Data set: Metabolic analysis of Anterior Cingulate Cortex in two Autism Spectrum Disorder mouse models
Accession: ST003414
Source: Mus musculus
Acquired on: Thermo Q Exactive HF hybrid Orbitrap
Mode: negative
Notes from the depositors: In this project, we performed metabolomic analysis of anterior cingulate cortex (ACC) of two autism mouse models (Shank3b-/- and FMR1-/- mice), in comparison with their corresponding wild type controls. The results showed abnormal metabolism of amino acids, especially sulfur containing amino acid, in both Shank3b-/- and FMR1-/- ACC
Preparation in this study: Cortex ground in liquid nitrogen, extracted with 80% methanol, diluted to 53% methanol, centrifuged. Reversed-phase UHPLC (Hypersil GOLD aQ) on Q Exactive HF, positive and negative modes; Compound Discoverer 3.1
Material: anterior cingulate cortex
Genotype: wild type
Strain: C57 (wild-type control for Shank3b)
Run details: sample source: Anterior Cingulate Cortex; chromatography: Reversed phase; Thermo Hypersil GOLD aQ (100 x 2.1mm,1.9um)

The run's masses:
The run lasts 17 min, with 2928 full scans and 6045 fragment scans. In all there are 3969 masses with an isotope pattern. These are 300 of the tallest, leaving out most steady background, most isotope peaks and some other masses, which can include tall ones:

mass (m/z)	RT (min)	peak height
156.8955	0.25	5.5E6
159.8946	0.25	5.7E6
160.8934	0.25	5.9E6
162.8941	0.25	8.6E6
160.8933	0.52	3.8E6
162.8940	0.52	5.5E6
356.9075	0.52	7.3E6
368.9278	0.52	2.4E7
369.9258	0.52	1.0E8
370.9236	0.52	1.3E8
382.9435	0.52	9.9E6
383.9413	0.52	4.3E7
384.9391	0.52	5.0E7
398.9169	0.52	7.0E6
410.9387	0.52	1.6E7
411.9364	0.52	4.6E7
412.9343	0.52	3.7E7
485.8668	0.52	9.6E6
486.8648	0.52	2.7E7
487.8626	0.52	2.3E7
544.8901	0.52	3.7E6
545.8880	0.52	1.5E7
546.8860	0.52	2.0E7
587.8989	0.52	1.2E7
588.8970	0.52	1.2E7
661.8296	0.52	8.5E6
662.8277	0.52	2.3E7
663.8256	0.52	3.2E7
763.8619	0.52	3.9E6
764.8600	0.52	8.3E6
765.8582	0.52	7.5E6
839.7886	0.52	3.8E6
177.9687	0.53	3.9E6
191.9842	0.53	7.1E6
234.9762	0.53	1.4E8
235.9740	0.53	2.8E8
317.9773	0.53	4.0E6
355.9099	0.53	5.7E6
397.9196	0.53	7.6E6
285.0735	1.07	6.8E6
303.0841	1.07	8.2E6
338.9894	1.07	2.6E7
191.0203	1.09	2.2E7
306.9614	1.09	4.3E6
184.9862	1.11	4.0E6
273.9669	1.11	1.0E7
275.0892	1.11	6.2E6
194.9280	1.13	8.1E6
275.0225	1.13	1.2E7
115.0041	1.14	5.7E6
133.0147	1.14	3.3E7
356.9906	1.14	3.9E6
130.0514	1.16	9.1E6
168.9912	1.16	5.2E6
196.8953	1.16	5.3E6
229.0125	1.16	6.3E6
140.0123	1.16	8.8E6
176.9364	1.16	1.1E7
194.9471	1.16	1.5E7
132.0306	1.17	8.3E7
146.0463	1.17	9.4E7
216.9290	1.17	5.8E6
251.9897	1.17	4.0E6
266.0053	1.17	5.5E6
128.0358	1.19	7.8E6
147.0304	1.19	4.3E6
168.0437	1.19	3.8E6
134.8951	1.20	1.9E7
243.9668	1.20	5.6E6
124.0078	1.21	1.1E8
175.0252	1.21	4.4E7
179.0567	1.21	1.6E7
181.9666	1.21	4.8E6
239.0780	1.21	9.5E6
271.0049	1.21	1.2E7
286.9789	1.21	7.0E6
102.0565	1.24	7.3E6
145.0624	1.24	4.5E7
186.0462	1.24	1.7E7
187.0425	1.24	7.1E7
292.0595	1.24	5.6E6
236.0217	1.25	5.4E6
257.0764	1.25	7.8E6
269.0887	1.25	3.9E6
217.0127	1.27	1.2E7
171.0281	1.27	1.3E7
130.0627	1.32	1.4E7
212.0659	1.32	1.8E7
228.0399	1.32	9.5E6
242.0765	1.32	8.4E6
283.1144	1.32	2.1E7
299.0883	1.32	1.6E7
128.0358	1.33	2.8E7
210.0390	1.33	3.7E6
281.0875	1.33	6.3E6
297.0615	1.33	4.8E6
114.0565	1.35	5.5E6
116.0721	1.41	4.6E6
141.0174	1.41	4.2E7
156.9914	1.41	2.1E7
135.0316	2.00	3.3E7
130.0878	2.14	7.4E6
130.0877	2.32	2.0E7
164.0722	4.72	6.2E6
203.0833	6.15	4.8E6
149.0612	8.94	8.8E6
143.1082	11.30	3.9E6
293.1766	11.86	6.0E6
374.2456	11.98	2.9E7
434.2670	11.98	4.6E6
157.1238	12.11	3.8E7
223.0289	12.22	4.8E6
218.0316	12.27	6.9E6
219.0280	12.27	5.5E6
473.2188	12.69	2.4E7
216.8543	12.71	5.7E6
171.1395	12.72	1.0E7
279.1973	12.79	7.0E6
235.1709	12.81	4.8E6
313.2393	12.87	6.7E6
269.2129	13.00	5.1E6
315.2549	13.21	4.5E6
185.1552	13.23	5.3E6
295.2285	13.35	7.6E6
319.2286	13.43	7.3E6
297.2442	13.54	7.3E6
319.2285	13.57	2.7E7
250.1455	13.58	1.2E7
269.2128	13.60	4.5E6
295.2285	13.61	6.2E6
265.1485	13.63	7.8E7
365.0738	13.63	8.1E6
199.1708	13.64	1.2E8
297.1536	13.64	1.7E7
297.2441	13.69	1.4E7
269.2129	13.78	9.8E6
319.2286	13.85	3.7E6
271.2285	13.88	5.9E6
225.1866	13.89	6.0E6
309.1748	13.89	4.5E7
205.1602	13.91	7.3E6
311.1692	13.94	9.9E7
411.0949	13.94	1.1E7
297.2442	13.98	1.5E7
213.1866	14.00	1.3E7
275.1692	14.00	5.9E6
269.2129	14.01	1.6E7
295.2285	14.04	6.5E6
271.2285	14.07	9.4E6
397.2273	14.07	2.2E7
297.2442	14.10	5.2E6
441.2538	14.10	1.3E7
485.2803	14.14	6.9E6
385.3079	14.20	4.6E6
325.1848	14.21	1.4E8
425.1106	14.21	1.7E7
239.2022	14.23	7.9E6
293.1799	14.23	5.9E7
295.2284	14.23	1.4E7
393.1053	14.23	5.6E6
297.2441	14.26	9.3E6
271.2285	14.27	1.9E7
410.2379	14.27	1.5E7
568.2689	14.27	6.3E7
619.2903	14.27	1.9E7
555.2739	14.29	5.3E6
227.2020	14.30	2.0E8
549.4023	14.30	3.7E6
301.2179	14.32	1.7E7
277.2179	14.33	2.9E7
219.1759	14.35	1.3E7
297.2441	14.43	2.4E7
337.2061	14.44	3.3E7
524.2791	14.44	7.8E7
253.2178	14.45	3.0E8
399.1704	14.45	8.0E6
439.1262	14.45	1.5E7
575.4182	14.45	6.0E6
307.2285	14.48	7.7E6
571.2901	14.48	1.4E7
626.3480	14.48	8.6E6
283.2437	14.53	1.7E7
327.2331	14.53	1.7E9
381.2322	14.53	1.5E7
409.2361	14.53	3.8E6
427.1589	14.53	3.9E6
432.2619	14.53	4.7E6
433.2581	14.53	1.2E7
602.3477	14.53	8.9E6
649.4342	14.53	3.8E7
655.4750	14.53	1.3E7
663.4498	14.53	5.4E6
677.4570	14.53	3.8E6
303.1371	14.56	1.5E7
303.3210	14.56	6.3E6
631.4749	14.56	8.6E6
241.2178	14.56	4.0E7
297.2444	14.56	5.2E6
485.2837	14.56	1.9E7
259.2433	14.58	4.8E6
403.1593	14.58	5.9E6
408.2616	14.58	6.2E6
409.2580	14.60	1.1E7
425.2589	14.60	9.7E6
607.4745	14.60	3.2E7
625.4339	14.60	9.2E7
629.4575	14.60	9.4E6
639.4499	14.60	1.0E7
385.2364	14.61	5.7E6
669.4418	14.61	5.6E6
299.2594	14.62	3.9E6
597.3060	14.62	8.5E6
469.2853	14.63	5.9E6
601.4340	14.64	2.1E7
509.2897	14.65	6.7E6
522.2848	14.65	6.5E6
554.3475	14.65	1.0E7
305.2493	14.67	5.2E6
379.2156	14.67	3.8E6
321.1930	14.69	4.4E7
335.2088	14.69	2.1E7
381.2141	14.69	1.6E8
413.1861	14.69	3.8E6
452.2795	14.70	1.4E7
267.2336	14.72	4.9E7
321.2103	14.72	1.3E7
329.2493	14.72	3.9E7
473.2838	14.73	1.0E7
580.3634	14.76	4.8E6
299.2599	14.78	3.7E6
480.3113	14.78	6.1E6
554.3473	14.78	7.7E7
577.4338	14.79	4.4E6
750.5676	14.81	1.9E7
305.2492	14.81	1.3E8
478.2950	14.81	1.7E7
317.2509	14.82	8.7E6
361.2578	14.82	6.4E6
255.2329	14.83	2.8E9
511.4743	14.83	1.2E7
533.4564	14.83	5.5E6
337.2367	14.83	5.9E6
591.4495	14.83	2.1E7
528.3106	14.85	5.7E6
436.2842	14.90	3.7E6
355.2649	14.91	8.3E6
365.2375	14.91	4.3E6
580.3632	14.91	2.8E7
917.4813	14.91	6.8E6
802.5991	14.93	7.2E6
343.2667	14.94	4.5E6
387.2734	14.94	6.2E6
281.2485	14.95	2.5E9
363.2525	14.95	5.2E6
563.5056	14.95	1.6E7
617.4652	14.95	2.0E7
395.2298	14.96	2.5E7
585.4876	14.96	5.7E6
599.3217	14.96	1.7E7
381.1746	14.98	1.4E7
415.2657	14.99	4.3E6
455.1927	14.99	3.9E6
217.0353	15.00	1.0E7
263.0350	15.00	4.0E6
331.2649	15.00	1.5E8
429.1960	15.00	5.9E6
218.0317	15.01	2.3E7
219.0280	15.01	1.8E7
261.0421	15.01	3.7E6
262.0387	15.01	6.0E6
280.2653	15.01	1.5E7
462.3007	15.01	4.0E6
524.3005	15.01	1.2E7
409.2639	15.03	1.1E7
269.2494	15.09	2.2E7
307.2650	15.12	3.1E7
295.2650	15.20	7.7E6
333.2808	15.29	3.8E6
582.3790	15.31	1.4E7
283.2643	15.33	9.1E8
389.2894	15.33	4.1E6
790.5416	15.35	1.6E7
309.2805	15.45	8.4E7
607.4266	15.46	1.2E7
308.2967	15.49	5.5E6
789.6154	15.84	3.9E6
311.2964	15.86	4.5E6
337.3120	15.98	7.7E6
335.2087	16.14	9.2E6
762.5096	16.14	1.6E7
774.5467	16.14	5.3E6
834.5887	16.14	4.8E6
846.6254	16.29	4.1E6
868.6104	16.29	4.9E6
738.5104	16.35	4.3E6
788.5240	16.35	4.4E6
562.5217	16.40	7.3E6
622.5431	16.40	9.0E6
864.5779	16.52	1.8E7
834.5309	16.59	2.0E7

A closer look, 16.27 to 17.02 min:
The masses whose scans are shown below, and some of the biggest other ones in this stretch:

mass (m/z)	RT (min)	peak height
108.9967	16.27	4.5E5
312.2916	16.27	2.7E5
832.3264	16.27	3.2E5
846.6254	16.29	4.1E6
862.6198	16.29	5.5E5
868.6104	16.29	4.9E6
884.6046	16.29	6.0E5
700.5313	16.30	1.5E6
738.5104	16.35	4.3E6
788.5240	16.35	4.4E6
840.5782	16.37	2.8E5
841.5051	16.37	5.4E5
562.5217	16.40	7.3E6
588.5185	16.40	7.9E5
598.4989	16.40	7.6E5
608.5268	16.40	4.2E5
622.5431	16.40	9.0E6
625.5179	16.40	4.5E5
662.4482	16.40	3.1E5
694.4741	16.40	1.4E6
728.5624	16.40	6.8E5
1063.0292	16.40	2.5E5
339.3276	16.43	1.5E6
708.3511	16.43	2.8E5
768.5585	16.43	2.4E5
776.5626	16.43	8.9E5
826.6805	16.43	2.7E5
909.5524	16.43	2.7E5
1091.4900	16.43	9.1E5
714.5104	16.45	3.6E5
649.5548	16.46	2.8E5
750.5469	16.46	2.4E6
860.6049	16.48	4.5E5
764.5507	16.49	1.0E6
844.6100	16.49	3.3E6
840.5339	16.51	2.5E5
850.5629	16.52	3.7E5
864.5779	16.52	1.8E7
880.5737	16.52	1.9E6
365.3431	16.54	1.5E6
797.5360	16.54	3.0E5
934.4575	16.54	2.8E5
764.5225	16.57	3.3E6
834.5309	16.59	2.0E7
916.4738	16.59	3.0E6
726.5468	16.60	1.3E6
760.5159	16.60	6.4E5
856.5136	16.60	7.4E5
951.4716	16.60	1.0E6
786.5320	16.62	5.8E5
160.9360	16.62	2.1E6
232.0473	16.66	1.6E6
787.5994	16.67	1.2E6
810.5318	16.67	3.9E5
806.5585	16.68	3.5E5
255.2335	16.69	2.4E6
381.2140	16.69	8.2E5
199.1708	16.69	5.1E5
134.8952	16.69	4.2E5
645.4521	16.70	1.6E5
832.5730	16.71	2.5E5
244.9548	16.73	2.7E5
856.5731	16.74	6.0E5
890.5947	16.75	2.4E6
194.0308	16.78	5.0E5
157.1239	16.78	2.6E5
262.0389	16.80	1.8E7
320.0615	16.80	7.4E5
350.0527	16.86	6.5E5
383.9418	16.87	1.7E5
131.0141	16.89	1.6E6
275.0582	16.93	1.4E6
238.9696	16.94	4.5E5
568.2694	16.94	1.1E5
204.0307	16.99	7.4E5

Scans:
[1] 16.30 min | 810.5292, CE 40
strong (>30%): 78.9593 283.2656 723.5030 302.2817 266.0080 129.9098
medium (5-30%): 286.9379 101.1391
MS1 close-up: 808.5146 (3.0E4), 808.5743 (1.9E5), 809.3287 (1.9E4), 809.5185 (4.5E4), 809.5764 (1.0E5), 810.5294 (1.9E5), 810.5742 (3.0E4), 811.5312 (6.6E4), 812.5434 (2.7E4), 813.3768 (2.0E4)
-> Ion formula C44H77NO10P-; adduct and structure open. A better scan would help confirm this.
Fragment ions:
78.9593: O3P-
266.0080: C7H9NO8P-
283.2656: C18H35O2-

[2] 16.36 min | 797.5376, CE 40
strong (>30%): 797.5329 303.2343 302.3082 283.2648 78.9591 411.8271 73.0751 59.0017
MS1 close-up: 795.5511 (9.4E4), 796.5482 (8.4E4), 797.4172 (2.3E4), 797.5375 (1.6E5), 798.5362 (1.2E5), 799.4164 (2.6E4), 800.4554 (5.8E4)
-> Ion C44H78O10P-, likely [M-H]- of C44H79O10P; structure open. A better scan would help confirm this.
Fragment ions:
78.9591: O3P-
283.2648: C18H35O2-
303.2343: C20H31O2-
797.5329: C44H78O10P- precursor

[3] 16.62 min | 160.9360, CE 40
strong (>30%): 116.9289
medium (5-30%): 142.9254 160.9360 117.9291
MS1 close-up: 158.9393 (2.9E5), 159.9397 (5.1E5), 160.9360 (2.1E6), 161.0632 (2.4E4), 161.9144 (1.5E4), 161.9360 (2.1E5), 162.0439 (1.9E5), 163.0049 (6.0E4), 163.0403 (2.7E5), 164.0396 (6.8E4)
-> Reads as inorganic or metal-containing ion.

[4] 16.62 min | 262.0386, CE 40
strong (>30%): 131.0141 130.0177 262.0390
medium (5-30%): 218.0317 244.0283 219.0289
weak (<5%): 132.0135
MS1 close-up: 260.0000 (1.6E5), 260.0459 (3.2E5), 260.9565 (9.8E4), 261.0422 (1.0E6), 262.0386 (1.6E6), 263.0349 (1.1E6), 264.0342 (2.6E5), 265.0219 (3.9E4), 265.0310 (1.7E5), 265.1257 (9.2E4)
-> Reads as metal adduct ion.

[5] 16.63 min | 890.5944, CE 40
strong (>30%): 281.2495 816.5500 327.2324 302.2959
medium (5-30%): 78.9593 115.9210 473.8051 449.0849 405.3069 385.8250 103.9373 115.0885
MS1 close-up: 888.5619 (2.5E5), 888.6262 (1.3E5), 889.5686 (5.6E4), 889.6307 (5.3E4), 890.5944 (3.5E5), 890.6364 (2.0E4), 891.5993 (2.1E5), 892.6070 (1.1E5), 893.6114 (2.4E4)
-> Tentative composition C50H85NO10P-.
Fragment ions:
78.9593: O3P-
281.2495: C18H33O2-
327.2324: C15H36O5P-

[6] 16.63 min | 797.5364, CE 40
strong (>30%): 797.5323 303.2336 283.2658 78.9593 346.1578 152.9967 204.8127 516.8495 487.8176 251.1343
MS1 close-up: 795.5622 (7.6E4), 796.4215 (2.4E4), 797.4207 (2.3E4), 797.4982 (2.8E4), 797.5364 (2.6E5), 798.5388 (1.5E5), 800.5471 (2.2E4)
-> Level 3: PG 18:0_20:4 | C44H79O10P | [M-H]-. Double-bond positions are not determined.
Fragment ions:
78.9593: O3P-
152.9967: C3H6O5P-
283.2658: C18H35O2-
303.2336: C20H31O2-
346.1578: C23H22O3-•
797.5323: C44H78O10P- precursor

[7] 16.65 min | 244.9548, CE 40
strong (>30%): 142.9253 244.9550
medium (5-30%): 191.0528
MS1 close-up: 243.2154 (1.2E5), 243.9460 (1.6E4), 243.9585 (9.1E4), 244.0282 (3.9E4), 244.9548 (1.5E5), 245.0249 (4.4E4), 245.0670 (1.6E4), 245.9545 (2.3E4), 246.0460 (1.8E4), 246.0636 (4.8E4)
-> Reads as inorganic or metal-containing ion. A better scan would help confirm this.

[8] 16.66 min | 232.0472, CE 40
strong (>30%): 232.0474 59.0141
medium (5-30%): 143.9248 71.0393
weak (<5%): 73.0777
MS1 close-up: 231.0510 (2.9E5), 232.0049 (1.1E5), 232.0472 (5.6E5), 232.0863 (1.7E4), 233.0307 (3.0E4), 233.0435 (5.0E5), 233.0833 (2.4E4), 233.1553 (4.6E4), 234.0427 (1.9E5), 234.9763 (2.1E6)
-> Tentative composition C8H10NO7-. A better scan would help confirm this.
Possible structures for C8H11NO7 [M-H]- (probability):
0.14 2,3-diacetyloxy-4-amino-4-oxobutanoic acid, CC(=O)OC(C(N)=O)C(OC(C)=O)C(=O)O
0.03 CC(=O)OC1COC2C(O[N+](=O)[O-])COC12
0.83 none of these
Fragment ions:
59.0141: C2H3O2- (C6H7NO5 lost)
232.0474: C8H10NO7- precursor

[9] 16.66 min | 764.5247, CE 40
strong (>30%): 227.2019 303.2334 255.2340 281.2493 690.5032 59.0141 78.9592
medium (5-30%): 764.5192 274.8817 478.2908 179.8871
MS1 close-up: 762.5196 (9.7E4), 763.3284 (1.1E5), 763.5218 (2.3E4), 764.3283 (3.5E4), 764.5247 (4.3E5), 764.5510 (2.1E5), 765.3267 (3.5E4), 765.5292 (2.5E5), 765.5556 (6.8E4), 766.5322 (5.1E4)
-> Ion C43H75NO8P-, likely [M-H]- of C43H76NO8P; structure open.
Fragment ions:
59.0141: C2H3O2-
78.9592: O3P-
227.2019: C14H27O2-
255.2340: C16H31O2-
281.2493: C18H33O2-
303.2334: C20H31O2-
690.5032: C41H71O6P-•
764.5192: C43H75NO8P- precursor

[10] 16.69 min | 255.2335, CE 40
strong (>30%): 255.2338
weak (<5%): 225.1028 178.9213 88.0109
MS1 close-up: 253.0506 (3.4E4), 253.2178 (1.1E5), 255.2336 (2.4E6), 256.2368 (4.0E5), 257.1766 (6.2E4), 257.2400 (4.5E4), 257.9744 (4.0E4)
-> Ion formula C16H31O2-; adduct and structure open. Possibly formed in the source.

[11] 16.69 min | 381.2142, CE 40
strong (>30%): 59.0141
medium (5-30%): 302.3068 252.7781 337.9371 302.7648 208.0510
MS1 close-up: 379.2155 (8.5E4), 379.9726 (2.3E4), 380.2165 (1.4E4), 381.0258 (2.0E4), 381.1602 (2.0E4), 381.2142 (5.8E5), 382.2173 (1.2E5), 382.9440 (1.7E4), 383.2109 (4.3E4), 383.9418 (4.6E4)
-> Tentative formulas, best first: C17H33O9-, score 0.25.

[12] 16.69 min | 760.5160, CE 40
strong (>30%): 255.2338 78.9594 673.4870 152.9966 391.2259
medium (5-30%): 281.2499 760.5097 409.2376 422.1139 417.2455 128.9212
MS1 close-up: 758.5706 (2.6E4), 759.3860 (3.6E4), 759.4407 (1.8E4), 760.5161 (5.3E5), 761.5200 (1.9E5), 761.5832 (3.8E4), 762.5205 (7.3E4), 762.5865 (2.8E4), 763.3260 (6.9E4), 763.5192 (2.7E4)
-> phosphatidylserine; PS 16:0_18:1; C40H76NO10P; [M-H]-. Chain lengths come from the fragments; sn-positions and double-bond positions are open.
Fragment ions:
78.9594: O3P-
152.9966: C3H6O5P-
255.2338: C16H31O2-
281.2499: C18H33O2-
391.2259: C19H36O6P-
409.2376: C19H38O7P-
417.2455: C28H33O3-
760.5097: C40H75NO10P- precursor

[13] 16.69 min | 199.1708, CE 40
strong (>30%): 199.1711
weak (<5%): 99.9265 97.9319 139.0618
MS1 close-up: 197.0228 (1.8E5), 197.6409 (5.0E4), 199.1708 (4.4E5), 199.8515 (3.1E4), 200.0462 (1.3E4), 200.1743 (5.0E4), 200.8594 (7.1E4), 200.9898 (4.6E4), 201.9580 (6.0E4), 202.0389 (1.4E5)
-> Ion formula C12H23O2-; adduct and structure open.

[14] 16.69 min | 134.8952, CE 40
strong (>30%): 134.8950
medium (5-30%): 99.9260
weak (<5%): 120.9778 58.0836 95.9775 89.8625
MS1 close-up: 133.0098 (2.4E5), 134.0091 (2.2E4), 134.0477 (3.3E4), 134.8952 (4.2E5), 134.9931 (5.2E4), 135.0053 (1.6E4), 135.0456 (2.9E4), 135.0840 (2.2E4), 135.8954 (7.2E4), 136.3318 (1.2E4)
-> Reads as inorganic or metal-containing ion.

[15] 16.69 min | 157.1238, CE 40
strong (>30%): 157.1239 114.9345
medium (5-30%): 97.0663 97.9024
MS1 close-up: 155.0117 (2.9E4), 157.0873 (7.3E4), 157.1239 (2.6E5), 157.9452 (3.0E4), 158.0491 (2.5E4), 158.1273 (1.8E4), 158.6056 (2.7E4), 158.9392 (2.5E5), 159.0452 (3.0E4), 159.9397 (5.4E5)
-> Ion C9H17O2-, likely [M-H]- of C9H18O2; structure open.

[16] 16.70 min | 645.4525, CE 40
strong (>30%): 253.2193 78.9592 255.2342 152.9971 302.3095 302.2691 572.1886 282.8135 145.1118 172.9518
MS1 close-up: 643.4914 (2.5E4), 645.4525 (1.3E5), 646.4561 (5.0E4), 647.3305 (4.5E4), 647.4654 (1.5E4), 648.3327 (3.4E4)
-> Fragments are those of a phosphatidic acid. Mass fits PA 16:0_16:1, C35H67O8P, as [M-H]-.
Fragment ions:
78.9592: O3P-
152.9971: C3H6O5P-
255.2342: C16H31O2-

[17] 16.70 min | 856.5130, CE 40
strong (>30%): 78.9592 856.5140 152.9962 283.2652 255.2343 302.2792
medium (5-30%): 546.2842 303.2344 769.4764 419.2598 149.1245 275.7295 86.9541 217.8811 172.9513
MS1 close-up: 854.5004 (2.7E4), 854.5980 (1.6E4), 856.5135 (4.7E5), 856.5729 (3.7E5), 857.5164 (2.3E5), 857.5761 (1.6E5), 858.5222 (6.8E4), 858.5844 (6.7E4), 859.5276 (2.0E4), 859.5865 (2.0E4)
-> Lipid PS 40:6 (C46H78NO10P, [M+Na-2H]-); chains and positions are not fixed. This ion alone may not settle the call.
Fragment ions:
78.9592: O3P-
255.2343: C16H31O2-
283.2652: C18H35O2-
303.2344: C20H31O2-
419.2598: C28H35O3-
856.5140: C46H76NNaO10P- precursor

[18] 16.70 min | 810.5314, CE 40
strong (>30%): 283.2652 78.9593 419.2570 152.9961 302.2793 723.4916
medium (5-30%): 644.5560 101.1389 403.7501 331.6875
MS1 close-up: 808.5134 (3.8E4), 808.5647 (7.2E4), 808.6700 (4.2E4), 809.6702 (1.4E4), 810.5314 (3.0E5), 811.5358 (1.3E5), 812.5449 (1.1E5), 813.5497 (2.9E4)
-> Ion formula C44H77NO10P-; adduct and structure open.
Fragment ions:
78.9593: O3P-
152.9961: C3H6O5P-
283.2652: C18H35O2-
419.2570: C21H40O6P-

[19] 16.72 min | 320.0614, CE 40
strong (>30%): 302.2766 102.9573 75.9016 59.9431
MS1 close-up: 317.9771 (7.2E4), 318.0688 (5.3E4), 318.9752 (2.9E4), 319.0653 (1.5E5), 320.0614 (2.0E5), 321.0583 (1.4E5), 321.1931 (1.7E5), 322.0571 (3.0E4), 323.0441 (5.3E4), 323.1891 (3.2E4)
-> Reads as inorganic or metal-containing ion.

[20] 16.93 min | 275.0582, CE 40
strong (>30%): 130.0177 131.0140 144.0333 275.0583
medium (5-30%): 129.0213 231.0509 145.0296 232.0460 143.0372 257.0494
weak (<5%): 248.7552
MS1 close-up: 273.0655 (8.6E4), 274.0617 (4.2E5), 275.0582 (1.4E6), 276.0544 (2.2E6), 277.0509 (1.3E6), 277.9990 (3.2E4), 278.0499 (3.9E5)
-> Probably not a sample metabolite as such: nickel adduct ion, NiC12H15N3O-.

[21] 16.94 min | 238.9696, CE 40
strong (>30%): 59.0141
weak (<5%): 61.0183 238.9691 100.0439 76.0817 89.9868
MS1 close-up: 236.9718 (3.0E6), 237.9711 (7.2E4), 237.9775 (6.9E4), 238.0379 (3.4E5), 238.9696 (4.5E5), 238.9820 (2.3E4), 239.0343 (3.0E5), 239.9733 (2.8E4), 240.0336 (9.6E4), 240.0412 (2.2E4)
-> Tentative composition C6H7O6S2-. A better scan would help confirm this.
Possible structures for C6H8O6S2 [M-H]- (probability):
0.28 Sulfanegen, O=C(O)C1(O)CSC(O)(C(=O)O)CS1
0.09 5-formyloxy-2,5-dihydroxy-1,4-dithiane-2-carboxylic acid, O=COC1(O)CSC(O)(C(=O)O)CS1
0.63 none of these
Fragment ions:
59.0141: C2H3O2- (C4H4O4S2 lost)
238.9691: C6H7O6S2- precursor

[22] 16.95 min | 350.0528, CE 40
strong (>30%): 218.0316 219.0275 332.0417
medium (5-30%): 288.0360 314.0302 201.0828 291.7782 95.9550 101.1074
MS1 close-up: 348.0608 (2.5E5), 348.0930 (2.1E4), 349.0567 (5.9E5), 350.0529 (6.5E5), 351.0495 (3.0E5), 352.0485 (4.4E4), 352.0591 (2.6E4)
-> Mass differences fit H2O to 332.0417. Tentative formulas, best first: C15H17BrN3O2-, score 0.14.

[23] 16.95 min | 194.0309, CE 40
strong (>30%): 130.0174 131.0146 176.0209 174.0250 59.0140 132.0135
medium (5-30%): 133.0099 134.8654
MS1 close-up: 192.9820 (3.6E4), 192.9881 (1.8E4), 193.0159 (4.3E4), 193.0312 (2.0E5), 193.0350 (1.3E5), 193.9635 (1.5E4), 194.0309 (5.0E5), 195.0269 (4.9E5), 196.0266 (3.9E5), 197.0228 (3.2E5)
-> Mass differences fit H2O to 176.0209, HF to 174.0250.

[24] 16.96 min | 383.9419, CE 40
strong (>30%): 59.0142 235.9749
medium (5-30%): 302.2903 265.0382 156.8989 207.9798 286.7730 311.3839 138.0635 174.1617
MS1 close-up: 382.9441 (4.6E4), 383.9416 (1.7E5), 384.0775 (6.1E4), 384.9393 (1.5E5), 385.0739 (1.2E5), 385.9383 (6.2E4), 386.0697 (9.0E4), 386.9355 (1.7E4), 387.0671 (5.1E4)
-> Unknown.

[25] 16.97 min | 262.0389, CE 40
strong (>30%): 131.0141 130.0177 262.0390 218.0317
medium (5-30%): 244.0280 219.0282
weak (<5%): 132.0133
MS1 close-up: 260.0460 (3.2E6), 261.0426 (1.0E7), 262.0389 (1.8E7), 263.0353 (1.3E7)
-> Reads as metal adduct ion.

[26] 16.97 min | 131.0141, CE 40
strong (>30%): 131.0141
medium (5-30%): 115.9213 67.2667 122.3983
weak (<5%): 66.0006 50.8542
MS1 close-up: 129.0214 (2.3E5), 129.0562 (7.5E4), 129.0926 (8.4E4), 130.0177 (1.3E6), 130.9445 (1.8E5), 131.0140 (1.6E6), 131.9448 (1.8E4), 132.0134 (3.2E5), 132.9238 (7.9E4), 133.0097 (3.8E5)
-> Tentative composition C8H3O2-. This ion alone may not settle the call.

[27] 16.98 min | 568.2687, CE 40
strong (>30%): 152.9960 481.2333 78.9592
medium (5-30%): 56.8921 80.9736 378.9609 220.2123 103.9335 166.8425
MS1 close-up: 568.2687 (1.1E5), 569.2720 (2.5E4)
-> Ion formula C28H43NO9P-; adduct and structure open. A better scan would help confirm this.

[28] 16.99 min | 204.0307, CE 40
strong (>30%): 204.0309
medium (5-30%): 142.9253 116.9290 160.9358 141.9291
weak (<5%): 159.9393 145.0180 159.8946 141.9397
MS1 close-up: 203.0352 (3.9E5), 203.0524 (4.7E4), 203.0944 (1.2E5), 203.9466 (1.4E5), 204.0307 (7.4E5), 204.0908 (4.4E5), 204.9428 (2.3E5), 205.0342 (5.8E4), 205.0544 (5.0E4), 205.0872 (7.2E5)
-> Reads as inorganic or metal-containing ion.

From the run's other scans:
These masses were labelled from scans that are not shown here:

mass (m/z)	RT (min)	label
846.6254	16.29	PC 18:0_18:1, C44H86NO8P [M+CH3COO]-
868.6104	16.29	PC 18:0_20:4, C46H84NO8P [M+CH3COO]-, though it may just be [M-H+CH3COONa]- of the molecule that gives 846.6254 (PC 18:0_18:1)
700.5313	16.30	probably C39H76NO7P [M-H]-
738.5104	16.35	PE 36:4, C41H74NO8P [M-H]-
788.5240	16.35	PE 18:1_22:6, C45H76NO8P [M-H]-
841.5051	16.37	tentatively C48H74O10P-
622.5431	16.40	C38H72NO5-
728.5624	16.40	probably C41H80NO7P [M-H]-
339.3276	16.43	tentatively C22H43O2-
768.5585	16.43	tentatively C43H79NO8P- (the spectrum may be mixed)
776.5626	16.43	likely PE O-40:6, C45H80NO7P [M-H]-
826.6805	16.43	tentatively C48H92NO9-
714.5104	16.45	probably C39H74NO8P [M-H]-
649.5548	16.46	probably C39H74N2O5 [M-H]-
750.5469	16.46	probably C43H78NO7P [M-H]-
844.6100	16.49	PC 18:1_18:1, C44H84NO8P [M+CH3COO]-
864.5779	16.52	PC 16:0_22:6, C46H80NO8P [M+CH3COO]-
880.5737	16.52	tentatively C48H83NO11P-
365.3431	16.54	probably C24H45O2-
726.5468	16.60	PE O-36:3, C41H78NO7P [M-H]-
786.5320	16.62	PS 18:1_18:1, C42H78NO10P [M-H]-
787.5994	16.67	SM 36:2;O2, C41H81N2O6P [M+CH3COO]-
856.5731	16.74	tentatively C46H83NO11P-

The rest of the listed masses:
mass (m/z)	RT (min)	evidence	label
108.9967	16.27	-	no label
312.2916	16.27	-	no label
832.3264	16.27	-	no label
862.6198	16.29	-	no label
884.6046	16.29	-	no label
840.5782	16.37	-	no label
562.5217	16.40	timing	probably [M-H]- of the molecule that gives 622.5431 (C36H69NO3)
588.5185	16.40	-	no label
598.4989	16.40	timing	probably [M+Cl]- of the molecule that gives 622.5431 (C36H69NO3)
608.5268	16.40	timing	probably [M+HCOO]- of the molecule that gives 622.5431 (C36H69NO3)
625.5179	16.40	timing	probably [M+NO3]- of the molecule that gives 622.5431 (C36H69NO3)
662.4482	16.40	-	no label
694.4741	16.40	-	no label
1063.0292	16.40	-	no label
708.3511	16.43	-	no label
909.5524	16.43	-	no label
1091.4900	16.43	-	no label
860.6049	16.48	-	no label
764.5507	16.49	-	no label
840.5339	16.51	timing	probably [M+Cl]- of the molecule that gives 864.5779 (PC 16:0_22:6)
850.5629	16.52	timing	probably [M+HCOO]- of the molecule that gives 864.5779 (PC 16:0_22:6)
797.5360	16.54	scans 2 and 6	PG 18:0_20:4 or its isomer BMP, C44H79O10P [M-H]-
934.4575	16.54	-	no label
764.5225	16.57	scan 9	probably C43H76NO8P [M-H]-
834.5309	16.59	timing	probably [M-H]- of the molecule that gives 856.5136 (likely PS 40:6)
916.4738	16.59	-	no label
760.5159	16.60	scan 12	PS 16:0_18:1, C40H76NO10P [M-H]-
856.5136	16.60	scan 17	likely PS 40:6, C46H78NO10P [M+Na-2H]-
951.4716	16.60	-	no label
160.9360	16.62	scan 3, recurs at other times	probably an inorganic or metal-containing ion (perhaps background, or a peak's tail)
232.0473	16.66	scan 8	tentatively C8H10NO7-
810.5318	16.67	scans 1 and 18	probably C44H77NO10P-
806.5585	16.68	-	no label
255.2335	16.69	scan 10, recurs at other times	probably C16H31O2- (perhaps background, or a peak's tail)
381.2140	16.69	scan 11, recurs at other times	no label (perhaps background, or a peak's tail)
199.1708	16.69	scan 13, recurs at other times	probably C12H23O2- (perhaps background, or a peak's tail)
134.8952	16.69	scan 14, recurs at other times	probably an inorganic or metal-containing ion (perhaps background, or a peak's tail)
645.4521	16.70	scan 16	PA 16:0_16:1, C35H67O8P [M-H]-
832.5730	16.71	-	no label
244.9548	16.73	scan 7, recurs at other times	probably an inorganic or metal-containing ion (perhaps background, or a peak's tail)
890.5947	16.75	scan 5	tentatively C50H85NO10P-
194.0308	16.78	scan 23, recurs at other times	no label (perhaps background, or a peak's tail)
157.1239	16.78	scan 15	probably C9H18O2 [M-H]-
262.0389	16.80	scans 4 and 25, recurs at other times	probably a metal adduct ion (perhaps background, or a peak's tail)
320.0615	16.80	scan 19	probably an inorganic or metal-containing ion
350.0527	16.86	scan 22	no label
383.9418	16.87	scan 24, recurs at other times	no label (perhaps background, or a peak's tail)
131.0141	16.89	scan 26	tentatively C8H3O2-
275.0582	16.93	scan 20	probably a nickel adduct ion
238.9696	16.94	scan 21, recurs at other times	tentatively C6H7O6S2- (perhaps background, or a peak's tail)
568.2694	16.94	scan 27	probably C28H43NO9P-
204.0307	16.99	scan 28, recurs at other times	probably an inorganic or metal-containing ion (perhaps background, or a peak's tail)

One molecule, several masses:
- At 16.40 min, 5 masses probably come from one molecule, C36H69NO3: 622.5431 [M+CH3COO]-, 562.5217 [M-H]-, 608.5268 [M+HCOO]-, 598.4989 [M+Cl]- and 625.5179 [M+NO3]-.
- At 16.52 min, 3 masses probably come from one molecule, PC 16:0_22:6 (C46H80NO8P): 864.5779 [M+CH3COO]-, 850.5629 [M+HCOO]- and 840.5339 [M+Cl]-.
- At 16.60 min, 2 masses probably come from one molecule, likely PS 40:6 (C46H78NO10P): 856.5136 [M+Na-2H]- and 834.5309 [M-H]-.